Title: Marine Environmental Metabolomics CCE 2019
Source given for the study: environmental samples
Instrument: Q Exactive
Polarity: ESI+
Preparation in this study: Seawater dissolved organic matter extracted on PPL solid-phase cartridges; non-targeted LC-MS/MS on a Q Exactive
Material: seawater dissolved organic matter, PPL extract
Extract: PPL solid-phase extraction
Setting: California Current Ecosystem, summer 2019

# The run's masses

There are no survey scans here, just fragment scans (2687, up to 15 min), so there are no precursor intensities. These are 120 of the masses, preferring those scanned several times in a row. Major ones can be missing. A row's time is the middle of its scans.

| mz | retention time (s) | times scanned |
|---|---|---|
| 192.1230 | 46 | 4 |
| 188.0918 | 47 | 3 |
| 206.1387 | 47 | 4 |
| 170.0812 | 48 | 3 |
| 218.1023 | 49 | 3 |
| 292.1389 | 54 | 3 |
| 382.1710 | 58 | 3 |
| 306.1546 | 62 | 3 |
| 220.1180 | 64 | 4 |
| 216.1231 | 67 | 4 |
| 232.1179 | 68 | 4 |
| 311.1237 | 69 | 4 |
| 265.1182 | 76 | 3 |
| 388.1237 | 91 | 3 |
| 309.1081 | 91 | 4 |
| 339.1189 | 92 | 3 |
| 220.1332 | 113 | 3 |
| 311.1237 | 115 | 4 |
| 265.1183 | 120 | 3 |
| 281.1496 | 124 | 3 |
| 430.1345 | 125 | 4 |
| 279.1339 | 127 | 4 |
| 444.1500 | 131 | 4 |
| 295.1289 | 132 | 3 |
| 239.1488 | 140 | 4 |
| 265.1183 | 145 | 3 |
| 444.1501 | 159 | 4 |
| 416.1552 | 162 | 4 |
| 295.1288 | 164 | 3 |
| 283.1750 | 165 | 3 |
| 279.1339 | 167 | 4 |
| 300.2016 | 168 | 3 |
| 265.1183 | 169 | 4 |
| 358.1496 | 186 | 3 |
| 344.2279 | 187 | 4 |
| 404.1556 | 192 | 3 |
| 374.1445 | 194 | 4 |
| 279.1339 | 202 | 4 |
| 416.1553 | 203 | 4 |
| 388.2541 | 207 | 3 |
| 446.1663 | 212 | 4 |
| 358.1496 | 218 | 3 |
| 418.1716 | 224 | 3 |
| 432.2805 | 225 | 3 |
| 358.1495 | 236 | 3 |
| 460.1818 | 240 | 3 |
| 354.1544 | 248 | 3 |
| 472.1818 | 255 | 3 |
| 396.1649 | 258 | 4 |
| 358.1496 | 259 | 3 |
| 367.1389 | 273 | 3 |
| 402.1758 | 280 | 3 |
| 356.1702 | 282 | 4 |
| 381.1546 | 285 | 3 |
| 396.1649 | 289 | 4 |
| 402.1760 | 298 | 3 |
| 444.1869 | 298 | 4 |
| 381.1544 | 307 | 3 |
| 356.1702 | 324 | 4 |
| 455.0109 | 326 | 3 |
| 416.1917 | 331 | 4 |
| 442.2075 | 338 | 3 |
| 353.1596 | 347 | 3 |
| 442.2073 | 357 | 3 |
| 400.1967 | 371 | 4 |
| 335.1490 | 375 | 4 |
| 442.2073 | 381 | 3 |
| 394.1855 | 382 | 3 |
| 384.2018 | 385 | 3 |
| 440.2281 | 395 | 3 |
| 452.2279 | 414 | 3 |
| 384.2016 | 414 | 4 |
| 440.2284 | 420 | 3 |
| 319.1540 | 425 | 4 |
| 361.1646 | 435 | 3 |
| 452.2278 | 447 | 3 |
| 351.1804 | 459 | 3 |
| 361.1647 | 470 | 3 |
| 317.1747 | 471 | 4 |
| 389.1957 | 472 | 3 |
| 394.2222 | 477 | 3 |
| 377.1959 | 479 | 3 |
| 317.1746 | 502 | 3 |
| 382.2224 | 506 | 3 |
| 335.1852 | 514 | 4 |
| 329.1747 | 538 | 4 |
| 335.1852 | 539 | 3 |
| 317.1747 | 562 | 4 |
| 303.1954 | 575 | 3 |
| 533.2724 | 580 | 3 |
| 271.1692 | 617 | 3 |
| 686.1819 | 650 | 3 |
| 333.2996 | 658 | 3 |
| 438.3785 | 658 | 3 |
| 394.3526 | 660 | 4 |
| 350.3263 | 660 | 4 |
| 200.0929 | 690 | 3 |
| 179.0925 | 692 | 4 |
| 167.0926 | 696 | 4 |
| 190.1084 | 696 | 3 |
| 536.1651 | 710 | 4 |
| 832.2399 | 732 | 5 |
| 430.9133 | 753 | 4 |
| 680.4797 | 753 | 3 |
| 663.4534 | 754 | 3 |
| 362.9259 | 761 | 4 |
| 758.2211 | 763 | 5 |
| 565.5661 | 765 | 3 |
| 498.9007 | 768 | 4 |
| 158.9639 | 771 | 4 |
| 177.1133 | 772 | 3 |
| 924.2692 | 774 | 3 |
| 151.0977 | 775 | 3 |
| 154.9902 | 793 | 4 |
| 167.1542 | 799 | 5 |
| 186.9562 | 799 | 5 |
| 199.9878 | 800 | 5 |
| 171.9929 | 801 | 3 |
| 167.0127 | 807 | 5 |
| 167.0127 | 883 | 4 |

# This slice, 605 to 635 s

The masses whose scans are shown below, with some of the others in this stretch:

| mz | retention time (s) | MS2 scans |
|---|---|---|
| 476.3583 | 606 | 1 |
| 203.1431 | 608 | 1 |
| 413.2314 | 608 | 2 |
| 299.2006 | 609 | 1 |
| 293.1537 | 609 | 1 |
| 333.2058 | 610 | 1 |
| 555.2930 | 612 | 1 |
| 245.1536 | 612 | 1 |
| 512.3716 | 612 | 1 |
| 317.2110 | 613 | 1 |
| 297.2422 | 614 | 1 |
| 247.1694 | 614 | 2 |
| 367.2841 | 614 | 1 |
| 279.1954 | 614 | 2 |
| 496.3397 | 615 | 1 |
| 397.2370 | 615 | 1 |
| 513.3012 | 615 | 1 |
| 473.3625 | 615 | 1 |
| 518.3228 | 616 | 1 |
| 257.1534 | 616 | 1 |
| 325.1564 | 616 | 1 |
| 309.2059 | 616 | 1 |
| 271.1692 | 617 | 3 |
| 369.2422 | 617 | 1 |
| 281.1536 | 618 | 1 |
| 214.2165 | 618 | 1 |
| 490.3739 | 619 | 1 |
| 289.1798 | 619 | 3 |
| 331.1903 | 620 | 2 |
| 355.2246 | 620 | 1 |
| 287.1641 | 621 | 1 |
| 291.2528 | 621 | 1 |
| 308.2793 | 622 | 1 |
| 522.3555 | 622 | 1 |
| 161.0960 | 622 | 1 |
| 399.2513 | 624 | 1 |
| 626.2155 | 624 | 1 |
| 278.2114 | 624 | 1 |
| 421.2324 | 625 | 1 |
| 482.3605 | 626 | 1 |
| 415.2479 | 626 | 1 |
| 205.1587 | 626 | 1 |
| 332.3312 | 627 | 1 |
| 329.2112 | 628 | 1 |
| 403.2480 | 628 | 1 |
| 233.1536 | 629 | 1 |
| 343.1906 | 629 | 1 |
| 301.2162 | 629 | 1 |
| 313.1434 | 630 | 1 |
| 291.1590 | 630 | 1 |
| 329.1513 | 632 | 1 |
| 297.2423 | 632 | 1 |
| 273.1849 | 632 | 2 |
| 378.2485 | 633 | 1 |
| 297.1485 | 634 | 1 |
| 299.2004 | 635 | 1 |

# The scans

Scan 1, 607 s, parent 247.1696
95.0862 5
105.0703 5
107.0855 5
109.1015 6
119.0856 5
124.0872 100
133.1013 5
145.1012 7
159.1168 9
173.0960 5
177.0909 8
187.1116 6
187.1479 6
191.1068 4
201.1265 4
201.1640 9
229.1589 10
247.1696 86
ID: The ion is C16H23O2+.

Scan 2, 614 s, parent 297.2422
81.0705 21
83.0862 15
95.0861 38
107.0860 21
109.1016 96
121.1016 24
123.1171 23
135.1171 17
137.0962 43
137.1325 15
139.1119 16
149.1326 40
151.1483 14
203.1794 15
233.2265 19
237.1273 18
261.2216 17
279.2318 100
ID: The ion is C18H33O3+.
Annotated peaks: 81.0705: C6H9+; 83.0862: C6H11+; 95.0861: C7H11+; 107.0860: C8H11+ (loss of C10H22O3); 109.1016: C8H13+ (loss of C10H20O3); 121.1016: C9H13+ (loss of C9H20O3); 123.1171: C9H15+ (loss of C9H18O3); 135.1171: C10H15+ (loss of C8H18O3); 137.0962: C9H13O+ (loss of C9H20O2); 137.1325: C10H17+ (loss of C8H16O3); 139.1119: C9H15O+ (loss of C9H18O2); 149.1326: C11H17+ (loss of C7H16O3); 151.1483: C11H19+ (loss of C7H14O3); 203.1794: C15H23+; 233.2265: C17H29+ (loss of CH2O2 + H2O); 261.2216: C18H29O+ (loss of 2 H2O); 279.2318: C18H31O2+ (loss of H2O)

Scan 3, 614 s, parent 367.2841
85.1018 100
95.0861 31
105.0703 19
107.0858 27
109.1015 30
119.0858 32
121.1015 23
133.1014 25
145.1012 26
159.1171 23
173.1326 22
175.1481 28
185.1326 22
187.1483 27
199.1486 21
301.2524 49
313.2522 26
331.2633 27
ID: C22H39O4+; most likely C22H38O4 as [M+H]+. No structure assigned.
Annotated peaks: 85.1018: C6H13+; 95.0861: C7H11+; 105.0703: C8H9+; 107.0858: C8H11+; 109.1015: C8H13+; 119.0858: C9H11+; 121.1015: C9H13+; 133.1014: C10H13+; 159.1171: C12H15+; 173.1326: C13H17+; 175.1481: C13H19+ (loss of C9H20O4); 185.1326: C14H17+; 187.1483: C14H19+; 199.1486: C15H19+; 331.2633: C22H35O2+ (loss of 2 H2O)

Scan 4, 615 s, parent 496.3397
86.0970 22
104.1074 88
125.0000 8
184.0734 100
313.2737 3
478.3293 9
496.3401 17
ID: Lipid: LPC 16:0 (C24H50NO7P, [M+H]+). Branching and the place of the chain on the backbone are not determined.
Annotated peaks: 86.0970: C5H12N+; 104.1074: C5H14NO+; 125.0000: C2H6O4P+; 184.0734: C5H15NO4P+; 478.3293: C24H49NO6P+ (loss of H2O); 496.3401: precursor

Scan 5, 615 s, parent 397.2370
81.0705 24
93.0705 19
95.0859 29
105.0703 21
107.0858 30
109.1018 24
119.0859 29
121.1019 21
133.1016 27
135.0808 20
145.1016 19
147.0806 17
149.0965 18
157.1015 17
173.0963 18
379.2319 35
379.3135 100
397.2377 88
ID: The ion is C25H33O4+.
Possible structures (probability): Melengestrol acetate, C=C1CC2C3C=C(C)C4=CC(=O)CCC4(C)C3CCC2(C)C1(OC(C)=O)C(C)=O as [M+H]+ (0.45); CC(C=O)=CC=CC(C)=C1C(=O)CC2C1(C)CCC1C2(C)CCC(O)C1(C)C(=O)O as [M+H-H2O]+ (0.04); something else (0.51)
Annotated peaks: 81.0705: C6H9+; 93.0705: C7H9+; 95.0859: C7H11+; 105.0703: C8H9+; 107.0858: C8H11+; 109.1018: C8H13+; 119.0859: C9H11+; 121.1019: C9H13+; 133.1016: C10H13+; 135.0808: C9H11O+; 147.0806: C10H11O+; 149.0965: C10H13O+; 157.1015: C12H13+; 173.0963: C12H13O+; 397.2377: precursor

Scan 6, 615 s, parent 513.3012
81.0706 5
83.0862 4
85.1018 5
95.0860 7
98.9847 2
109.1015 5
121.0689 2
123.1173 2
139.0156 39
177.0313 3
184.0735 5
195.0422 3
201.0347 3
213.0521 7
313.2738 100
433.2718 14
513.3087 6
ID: Best ion formula, uncertain: C22H45N2O11+. Another ion of the same compound would help confirm this.
Annotated peaks: 81.0706: C6H9+; 85.1018: C6H13+; 95.0860: C7H11+; 109.1015: C8H13+; 213.0521: C8H9N2O5+; 313.2738: C19H37O3+; 513.3087: precursor

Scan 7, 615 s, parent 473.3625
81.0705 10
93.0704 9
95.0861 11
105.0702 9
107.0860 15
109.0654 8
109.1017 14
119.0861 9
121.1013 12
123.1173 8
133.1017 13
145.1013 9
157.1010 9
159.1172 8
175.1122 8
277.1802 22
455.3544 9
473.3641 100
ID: The ion is C30H49O4+.
Annotated peaks: 81.0705: C6H9+; 93.0704: C7H9+; 95.0861: C7H11+; 105.0702: C8H9+; 107.0860: C8H11+; 109.0654: C7H9O+; 109.1017: C8H13+; 119.0861: C9H11+; 121.1013: C9H13+; 123.1173: C9H15+; 133.1017: C10H13+; 157.1010: C12H13+; 159.1172: C12H15+; 175.1122: C12H15O+; 277.1802: C17H25O3+ (loss of C13H24O); 455.3544: C30H47O3+ (loss of H2O); 473.3641: precursor

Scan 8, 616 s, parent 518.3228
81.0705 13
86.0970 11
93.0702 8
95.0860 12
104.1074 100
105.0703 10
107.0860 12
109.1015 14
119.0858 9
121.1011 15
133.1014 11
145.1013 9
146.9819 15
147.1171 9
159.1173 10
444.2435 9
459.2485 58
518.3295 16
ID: Elutes with scan 4, and the two masses fit one molecule, C24H50NO7P, as [M+H]+ there and [M+Na]+ here. A weak lead: LPC 16:0, C24H50NO7P, [M+Na]+.
Annotated peaks: 81.0705: C6H9+; 86.0970: C5H12N+; 93.0702: C7H9+; 95.0860: C7H11+; 104.1074: C5H14NO+; 105.0703: C8H9+; 107.0860: C8H11+; 109.1015: C8H13+; 119.0858: C9H11+; 121.1011: C9H13+; 133.1014: C10H13+; 146.9819: C2H5NaO4P+; 147.1171: C11H15+; 159.1173: C12H15+; 459.2485: C21H41NaO7P+ (loss of C3H9N); 518.3295: precursor

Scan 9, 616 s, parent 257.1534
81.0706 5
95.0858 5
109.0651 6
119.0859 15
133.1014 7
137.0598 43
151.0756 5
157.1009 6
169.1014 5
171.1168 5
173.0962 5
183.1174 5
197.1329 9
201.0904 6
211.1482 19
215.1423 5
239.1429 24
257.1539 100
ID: The ion is C17H21O2+.
Annotated peaks: 81.0706: C6H9+ (loss of C11H12O2); 95.0858: C7H11+ (loss of C10H10O2); 109.0651: C7H9O+ (loss of C10H12O); 119.0859: C9H11+ (loss of C8H10O2); 133.1014: C10H13+ (loss of C7H8O2); 137.0598: C8H9O2+ (loss of C9H12); 151.0756: C9H11O2+ (loss of C8H10); 157.1009: C12H13+ (loss of C5H8O2); 169.1014: C13H13+ (loss of C4H8O2); 171.1168: C13H15+ (loss of C4H6O2); 173.0962: C12H13O+ (loss of C5H8O); 183.1174: C14H15+ (loss of C3H6O2); 197.1329: C15H17+ (loss of C2H4O2); 211.1482: C16H19+ (loss of CH2O2); 239.1429: C17H19O+ (loss of H2O); 257.1539: precursor

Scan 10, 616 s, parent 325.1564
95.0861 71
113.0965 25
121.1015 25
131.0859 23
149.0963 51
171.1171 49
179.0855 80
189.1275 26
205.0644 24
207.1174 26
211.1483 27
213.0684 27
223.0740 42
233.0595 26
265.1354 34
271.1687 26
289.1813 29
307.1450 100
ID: Reads as calcium adduct ion (CaC15H27NO4+).

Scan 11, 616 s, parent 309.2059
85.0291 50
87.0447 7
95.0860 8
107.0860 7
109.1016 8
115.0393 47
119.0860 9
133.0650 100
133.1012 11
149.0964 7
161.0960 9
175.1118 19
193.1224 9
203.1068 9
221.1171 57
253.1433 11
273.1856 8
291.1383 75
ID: The ion is C18H29O4+.
Annotated peaks: 85.0291: C4H5O2+; 87.0447: C4H7O2+; 95.0860: C7H11+; 107.0860: C8H11+; 109.1016: C8H13+; 115.0393: C5H7O3+ (loss of C13H22O); 119.0860: C9H11+ (loss of C9H18O4); 133.0650: C9H9O+ (loss of C9H20O3); 133.1012: C10H13+ (loss of C8H16O4); 149.0964: C10H13O+ (loss of C8H16O3); 161.0960: C11H13O+ (loss of C7H16O3); 175.1118: C12H15O+ (loss of C6H14O3); 193.1224: C12H17O2+ (loss of C6H12O2); 221.1171: C13H17O3+ (loss of C5H12O); 273.1856: C18H25O2+ (loss of 2 H2O)

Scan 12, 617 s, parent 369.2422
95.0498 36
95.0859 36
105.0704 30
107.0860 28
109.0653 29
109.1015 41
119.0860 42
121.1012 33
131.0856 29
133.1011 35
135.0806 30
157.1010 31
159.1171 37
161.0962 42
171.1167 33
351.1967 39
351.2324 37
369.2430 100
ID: The ion is C24H33O3+.
Annotated peaks: 95.0498: C6H7O+; 95.0859: C7H11+; 105.0704: C8H9+; 107.0860: C8H11+; 109.0653: C7H9O+; 109.1015: C8H13+; 119.0860: C9H11+; 121.1012: C9H13+; 131.0856: C10H11+; 133.1011: C10H13+; 135.0806: C9H11O+; 157.1010: C12H13+; 159.1171: C12H15+; 161.0962: C11H13O+; 171.1167: C13H15+ (loss of C11H18O3); 351.2324: C24H31O2+ (loss of H2O); 369.2430: precursor

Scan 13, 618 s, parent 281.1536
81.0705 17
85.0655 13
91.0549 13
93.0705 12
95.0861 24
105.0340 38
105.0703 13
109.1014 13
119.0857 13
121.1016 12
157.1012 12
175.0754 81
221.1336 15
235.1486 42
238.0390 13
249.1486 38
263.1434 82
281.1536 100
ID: The ion is C19H21O2+.
Annotated peaks: 81.0705: C6H9+; 85.0655: C5H9O+ (loss of C14H12O); 91.0549: C7H7+ (loss of C12H14O2); 93.0705: C7H9+ (loss of C12H12O2); 95.0861: C7H11+ (loss of C12H10O2); 105.0340: C7H5O+ (loss of C12H16O); 105.0703: C8H9+ (loss of C11H12O2); 109.1014: C8H13+ (loss of C11H8O2); 119.0857: C9H11+ (loss of C10H10O2); 121.1016: C9H13+ (loss of C10H8O2); 157.1012: C12H13+ (loss of C7H8O2); 175.0754: C11H11O2+ (loss of C8H10); 221.1336: C17H17+ (loss of C2H4O2); 235.1486: C18H19+ (loss of CH2O2); 263.1434: C19H19O+ (loss of H2O); 281.1536: precursor

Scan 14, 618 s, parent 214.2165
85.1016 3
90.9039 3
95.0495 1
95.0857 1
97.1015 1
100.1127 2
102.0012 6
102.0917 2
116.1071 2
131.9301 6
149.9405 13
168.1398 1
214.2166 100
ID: Best ion formula, uncertain: C13H28NO+.

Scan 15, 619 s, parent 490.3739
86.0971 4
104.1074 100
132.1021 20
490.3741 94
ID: [M+H]+ of C26H51NO7; probably LDGCC 16:0, CCCCCCCCCCCCCCCC(=O)OCC(O)COC(OCC[N+](C)(C)C)C(=O)[O-] or a near isomer.
Annotated peaks: 104.1074: C5H14NO+; 132.1021: C6H14NO2+; 490.3741: precursor

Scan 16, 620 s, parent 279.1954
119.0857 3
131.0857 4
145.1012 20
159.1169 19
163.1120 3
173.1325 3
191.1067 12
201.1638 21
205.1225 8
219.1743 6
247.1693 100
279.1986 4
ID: The ion is C17H27O3+.
Annotated peaks: 131.0857: C10H11+ (loss of C7H16O3); 159.1169: C12H15+ (loss of C5H12O3); 191.1067: C12H15O2+ (loss of C5H12O); 201.1638: C15H21+ (loss of C2H6O3); 205.1225: C13H17O2+ (loss of C4H10O); 219.1743: C15H23O+ (loss of C2H4O2); 247.1693: C16H23O2+ (loss of CH4O); 279.1986: precursor

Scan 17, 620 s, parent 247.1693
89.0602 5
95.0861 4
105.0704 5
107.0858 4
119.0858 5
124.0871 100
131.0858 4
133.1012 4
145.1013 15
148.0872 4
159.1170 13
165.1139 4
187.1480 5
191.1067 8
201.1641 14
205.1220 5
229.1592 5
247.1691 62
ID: The ion is C16H23O2+. A better scan would help confirm this.

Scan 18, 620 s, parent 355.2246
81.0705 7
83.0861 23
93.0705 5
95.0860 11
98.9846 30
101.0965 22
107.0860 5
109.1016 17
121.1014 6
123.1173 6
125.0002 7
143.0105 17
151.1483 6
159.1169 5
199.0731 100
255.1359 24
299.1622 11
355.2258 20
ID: C16H36O6P+; most likely C16H35O6P as [M+H]+. No structure assigned. Class: Organic phosphoric acids and derivatives.
Possible structures for C16H35O6P [M+H]+ (probability): CCCCOCCOP(=O)(OCCCC)OCCOCCCC (in silico) (0.22); something else (0.78)
Annotated peaks: 81.0705: C6H9+; 83.0861: C6H11+; 93.0705: C7H9+; 95.0860: C7H11+; 98.9846: H4O4P+; 101.0965: C6H13O+; 107.0860: C8H11+; 109.1016: C8H13+; 121.1014: C9H13+; 123.1173: C9H15+; 125.0002: C2H6O4P+; 143.0105: C2H8O5P+; 151.1483: C11H19+; 159.1169: C12H15+; 199.0731: C6H16O5P+ (loss of C10H20O); 255.1359: C10H24O5P+ (loss of C6H12O); 299.1622: C12H28O6P+ (loss of C4H8); 355.2258: precursor

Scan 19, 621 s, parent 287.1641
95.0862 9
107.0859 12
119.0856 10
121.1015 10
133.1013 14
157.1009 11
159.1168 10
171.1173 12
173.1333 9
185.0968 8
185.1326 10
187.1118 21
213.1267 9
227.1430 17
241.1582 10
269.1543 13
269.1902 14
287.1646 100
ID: The ion is C18H23O3+.
Annotated peaks: 95.0862: C7H11+ (loss of C11H12O3); 107.0859: C8H11+ (loss of C10H12O3); 119.0856: C9H11+ (loss of C9H12O3); 121.1015: C9H13+ (loss of C9H10O3); 133.1013: C10H13+ (loss of C8H10O3); 157.1009: C12H13+ (loss of C6H10O3); 159.1168: C12H15+ (loss of C6H8O3); 171.1173: C13H15+ (loss of C5H8O3); 173.1333: C13H17+ (loss of C5H6O3); 185.0968: C13H13O+ (loss of C5H10O2); 185.1326: C14H17+ (loss of C4H6O3); 187.1118: C13H15O+ (loss of C5H8O2); 227.1430: C16H19O+ (loss of C2H4O2); 269.1543: C18H21O2+ (loss of H2O); 287.1646: precursor

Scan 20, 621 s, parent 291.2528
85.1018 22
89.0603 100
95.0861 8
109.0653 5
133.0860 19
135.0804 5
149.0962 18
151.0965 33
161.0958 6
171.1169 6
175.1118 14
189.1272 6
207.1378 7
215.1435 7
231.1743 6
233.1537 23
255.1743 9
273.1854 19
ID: C16H35O4+; most likely C16H34O4 as [M+H]+. No structure assigned. Class: Organooxygen compounds.
Possible structures for C16H34O4 [M+H]+ (probability): 2-[2-(2-decoxyethoxy)ethoxy]ethanol, CCCCCCCCCCOCCOCCOCCO (0.38); 2-[2-[2-(3-methylnonoxy)ethoxy]ethoxy]ethanol, CCCCCCC(C)CCOCCOCCOCCO (0.03); something else (0.59)
Annotated peaks: 85.1018: C6H13+; 95.0861: C7H11+; 109.0653: C7H9O+; 151.0965: C6H15O4+ (loss of C10H20)

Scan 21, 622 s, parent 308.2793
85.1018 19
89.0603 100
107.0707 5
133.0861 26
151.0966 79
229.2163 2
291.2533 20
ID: Elutes with scan 20, and the two masses fit one molecule, C16H34O4, as [M+H]+ there and [M+NH4]+ here. [M+NH4]+ of C16H34O4; a weak lead is 2-[2-(2-decoxyethoxy)ethoxy]ethanol, CCCCCCCCCCOCCOCCOCCO or something close to it. Class: Organooxygen compounds.
Annotated peaks: 85.1018: C6H13+; 107.0707: C4H11O3+; 151.0966: C6H15O4+ (loss of C10H23N); 291.2533: C16H35O4+ (loss of NH3)

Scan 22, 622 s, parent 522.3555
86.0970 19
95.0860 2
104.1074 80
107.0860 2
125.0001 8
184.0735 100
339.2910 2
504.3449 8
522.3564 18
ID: LPC 18:1, C26H52NO7P, [M+H]+; lysophosphatidylcholine by its class-specific fragments. Double-bond position and branching are not determined.
Annotated peaks: 86.0970: C5H12N+; 104.1074: C5H14NO+; 125.0001: C2H6O4P+; 184.0735: C5H15NO4P+; 522.3564: precursor

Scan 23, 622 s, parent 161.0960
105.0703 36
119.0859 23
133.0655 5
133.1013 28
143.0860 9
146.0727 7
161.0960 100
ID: The ion is C11H13O+.
Annotated peaks: 105.0703: C8H9+ (loss of C3H4O); 119.0859: C9H11+ (loss of C2H2O); 133.0655: C9H9O+ (loss of C2H4); 133.1013: C10H13+ (loss of CO); 143.0860: C11H11+ (loss of H2O); 146.0727: C10H10O+•; 161.0960: precursor

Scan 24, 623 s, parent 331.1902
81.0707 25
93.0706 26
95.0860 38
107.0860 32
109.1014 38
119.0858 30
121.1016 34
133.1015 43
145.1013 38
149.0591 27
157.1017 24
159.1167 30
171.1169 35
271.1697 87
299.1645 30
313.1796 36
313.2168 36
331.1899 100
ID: The ion is C20H27O4+.
Annotated peaks: 81.0707: C6H9+; 93.0706: C7H9+; 95.0860: C7H11+; 107.0860: C8H11+; 109.1014: C8H13+; 119.0858: C9H11+; 121.1016: C9H13+; 133.1015: C10H13+ (loss of C10H14O4); 157.1017: C12H13+ (loss of C8H14O4); 159.1167: C12H15+ (loss of C8H12O4); 171.1169: C13H15+ (loss of C7H12O4); 271.1697: C18H23O2+ (loss of C2H4O2); 299.1645: C19H23O3+ (loss of CH4O); 331.1899: precursor

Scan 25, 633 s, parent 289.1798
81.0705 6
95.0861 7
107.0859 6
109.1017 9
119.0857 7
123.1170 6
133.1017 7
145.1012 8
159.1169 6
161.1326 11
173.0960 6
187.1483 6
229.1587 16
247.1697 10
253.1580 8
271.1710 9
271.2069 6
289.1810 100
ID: C18H25O3+; most likely C18H24O3 as [M+H]+. No structure assigned.
Annotated peaks: 81.0705: C6H9+; 95.0861: C7H11+ (loss of C11H14O3); 107.0859: C8H11+ (loss of C10H14O3); 109.1017: C8H13+ (loss of C10H12O3); 119.0857: C9H11+ (loss of C9H14O3); 123.1170: C9H15+ (loss of C9H10O3); 133.1017: C10H13+ (loss of C8H12O3); 159.1169: C12H15+ (loss of C6H10O3); 161.1326: C12H17+ (loss of C6H8O3); 173.0960: C12H13O+ (loss of C6H12O2); 187.1483: C14H19+ (loss of C4H6O3); 229.1587: C16H21O+ (loss of C2H4O2); 247.1697: C16H23O2+ (loss of C2H2O); 271.1710: C18H23O2+ (loss of H2O); 289.1810: precursor

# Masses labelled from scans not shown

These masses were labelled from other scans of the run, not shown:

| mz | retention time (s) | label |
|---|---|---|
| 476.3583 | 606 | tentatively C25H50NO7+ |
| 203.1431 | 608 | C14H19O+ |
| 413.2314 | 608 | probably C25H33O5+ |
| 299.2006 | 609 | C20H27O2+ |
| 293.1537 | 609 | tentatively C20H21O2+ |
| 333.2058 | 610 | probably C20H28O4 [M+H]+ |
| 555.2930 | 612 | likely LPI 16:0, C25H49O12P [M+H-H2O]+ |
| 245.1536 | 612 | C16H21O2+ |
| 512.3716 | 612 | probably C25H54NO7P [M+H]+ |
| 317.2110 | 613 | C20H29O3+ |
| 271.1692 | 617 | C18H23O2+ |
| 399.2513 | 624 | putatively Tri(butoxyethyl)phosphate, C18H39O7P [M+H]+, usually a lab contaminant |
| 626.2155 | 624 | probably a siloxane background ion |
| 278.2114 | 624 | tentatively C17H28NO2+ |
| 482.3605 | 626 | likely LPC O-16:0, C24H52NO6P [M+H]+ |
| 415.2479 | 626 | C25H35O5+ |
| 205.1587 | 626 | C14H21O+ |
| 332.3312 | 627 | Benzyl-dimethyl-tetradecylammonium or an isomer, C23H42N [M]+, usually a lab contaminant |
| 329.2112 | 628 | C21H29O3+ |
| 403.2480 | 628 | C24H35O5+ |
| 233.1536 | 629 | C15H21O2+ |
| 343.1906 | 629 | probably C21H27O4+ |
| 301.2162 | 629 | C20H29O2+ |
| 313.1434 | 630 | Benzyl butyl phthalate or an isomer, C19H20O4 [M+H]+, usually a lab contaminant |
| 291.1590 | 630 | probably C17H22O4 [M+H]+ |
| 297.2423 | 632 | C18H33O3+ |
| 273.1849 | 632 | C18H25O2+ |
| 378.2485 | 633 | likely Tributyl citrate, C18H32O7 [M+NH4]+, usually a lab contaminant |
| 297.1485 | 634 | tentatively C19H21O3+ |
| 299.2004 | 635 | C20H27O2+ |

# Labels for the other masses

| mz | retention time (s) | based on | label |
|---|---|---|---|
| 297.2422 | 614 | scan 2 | C18H33O3+ |
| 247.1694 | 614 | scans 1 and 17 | probably C16H23O2+ |
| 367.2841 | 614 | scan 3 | probably C22H38O4 [M+H]+ |
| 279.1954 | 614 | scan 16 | C17H27O3+ |
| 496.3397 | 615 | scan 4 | LPC 16:0, C24H50NO7P [M+H]+ |
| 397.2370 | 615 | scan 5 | C25H33O4+ |
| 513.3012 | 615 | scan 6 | tentatively C22H45N2O11+ |
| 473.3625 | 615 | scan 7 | C30H49O4+ |
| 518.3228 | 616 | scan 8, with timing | probably [M+Na]+ of the molecule that gives 496.3397 (LPC 16:0) |
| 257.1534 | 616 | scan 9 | C17H21O2+ |
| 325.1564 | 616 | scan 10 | probably a calcium adduct ion |
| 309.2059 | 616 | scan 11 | C18H29O4+ |
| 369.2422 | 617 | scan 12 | C24H33O3+ |
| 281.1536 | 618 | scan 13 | C19H21O2+ |
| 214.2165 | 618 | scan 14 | tentatively C13H28NO+ |
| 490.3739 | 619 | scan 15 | likely LDGCC 16:0 or an isomer, C26H51NO7 [M+H]+ |
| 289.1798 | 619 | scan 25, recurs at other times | probably C18H24O3 [M+H]+ (perhaps background, or a peak's tail) |
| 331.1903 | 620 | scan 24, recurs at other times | C20H27O4+ (perhaps background, or a peak's tail) |
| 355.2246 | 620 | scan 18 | probably C16H35O6P [M+H]+ |
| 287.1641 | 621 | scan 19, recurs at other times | C18H23O3+ (perhaps background, or a peak's tail) |
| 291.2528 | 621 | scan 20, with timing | probably [M+H]+ of the molecule that gives 308.2793 (tentatively 2-[2-(2-decoxyethoxy)ethoxy]ethanol or an isomer), usually a lab contaminant |
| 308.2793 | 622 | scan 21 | tentatively 2-[2-(2-decoxyethoxy)ethoxy]ethanol or an isomer, C16H34O4 [M+NH4]+, usually a lab contaminant |
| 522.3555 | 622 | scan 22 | LPC 18:1, C26H52NO7P [M+H]+ |
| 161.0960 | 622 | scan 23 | C11H13O+ |
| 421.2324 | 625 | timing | probably [M+Na]+ of the molecule that gives 399.2513 (putatively Tri(butoxyethyl)phosphate), usually a lab contaminant |
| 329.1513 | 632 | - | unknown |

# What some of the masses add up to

- At 615 s, 2 masses probably come from one molecule, LPC 16:0 (C24H50NO7P): 496.3397 [M+H]+ and 518.3228 [M+Na]+.
- At 622 s, 2 masses probably come from one molecule, tentatively 2-[2-(2-decoxyethoxy)ethoxy]ethanol or an isomer (C16H34O4), usually a lab contaminant: 308.2793 [M+NH4]+ and 291.2528 [M+H]+.
- At 624 s, 2 masses probably come from one molecule, putatively Tri(butoxyethyl)phosphate (C18H39O7P), usually a lab contaminant: 399.2513 [M+H]+ and 421.2324 [M+Na]+.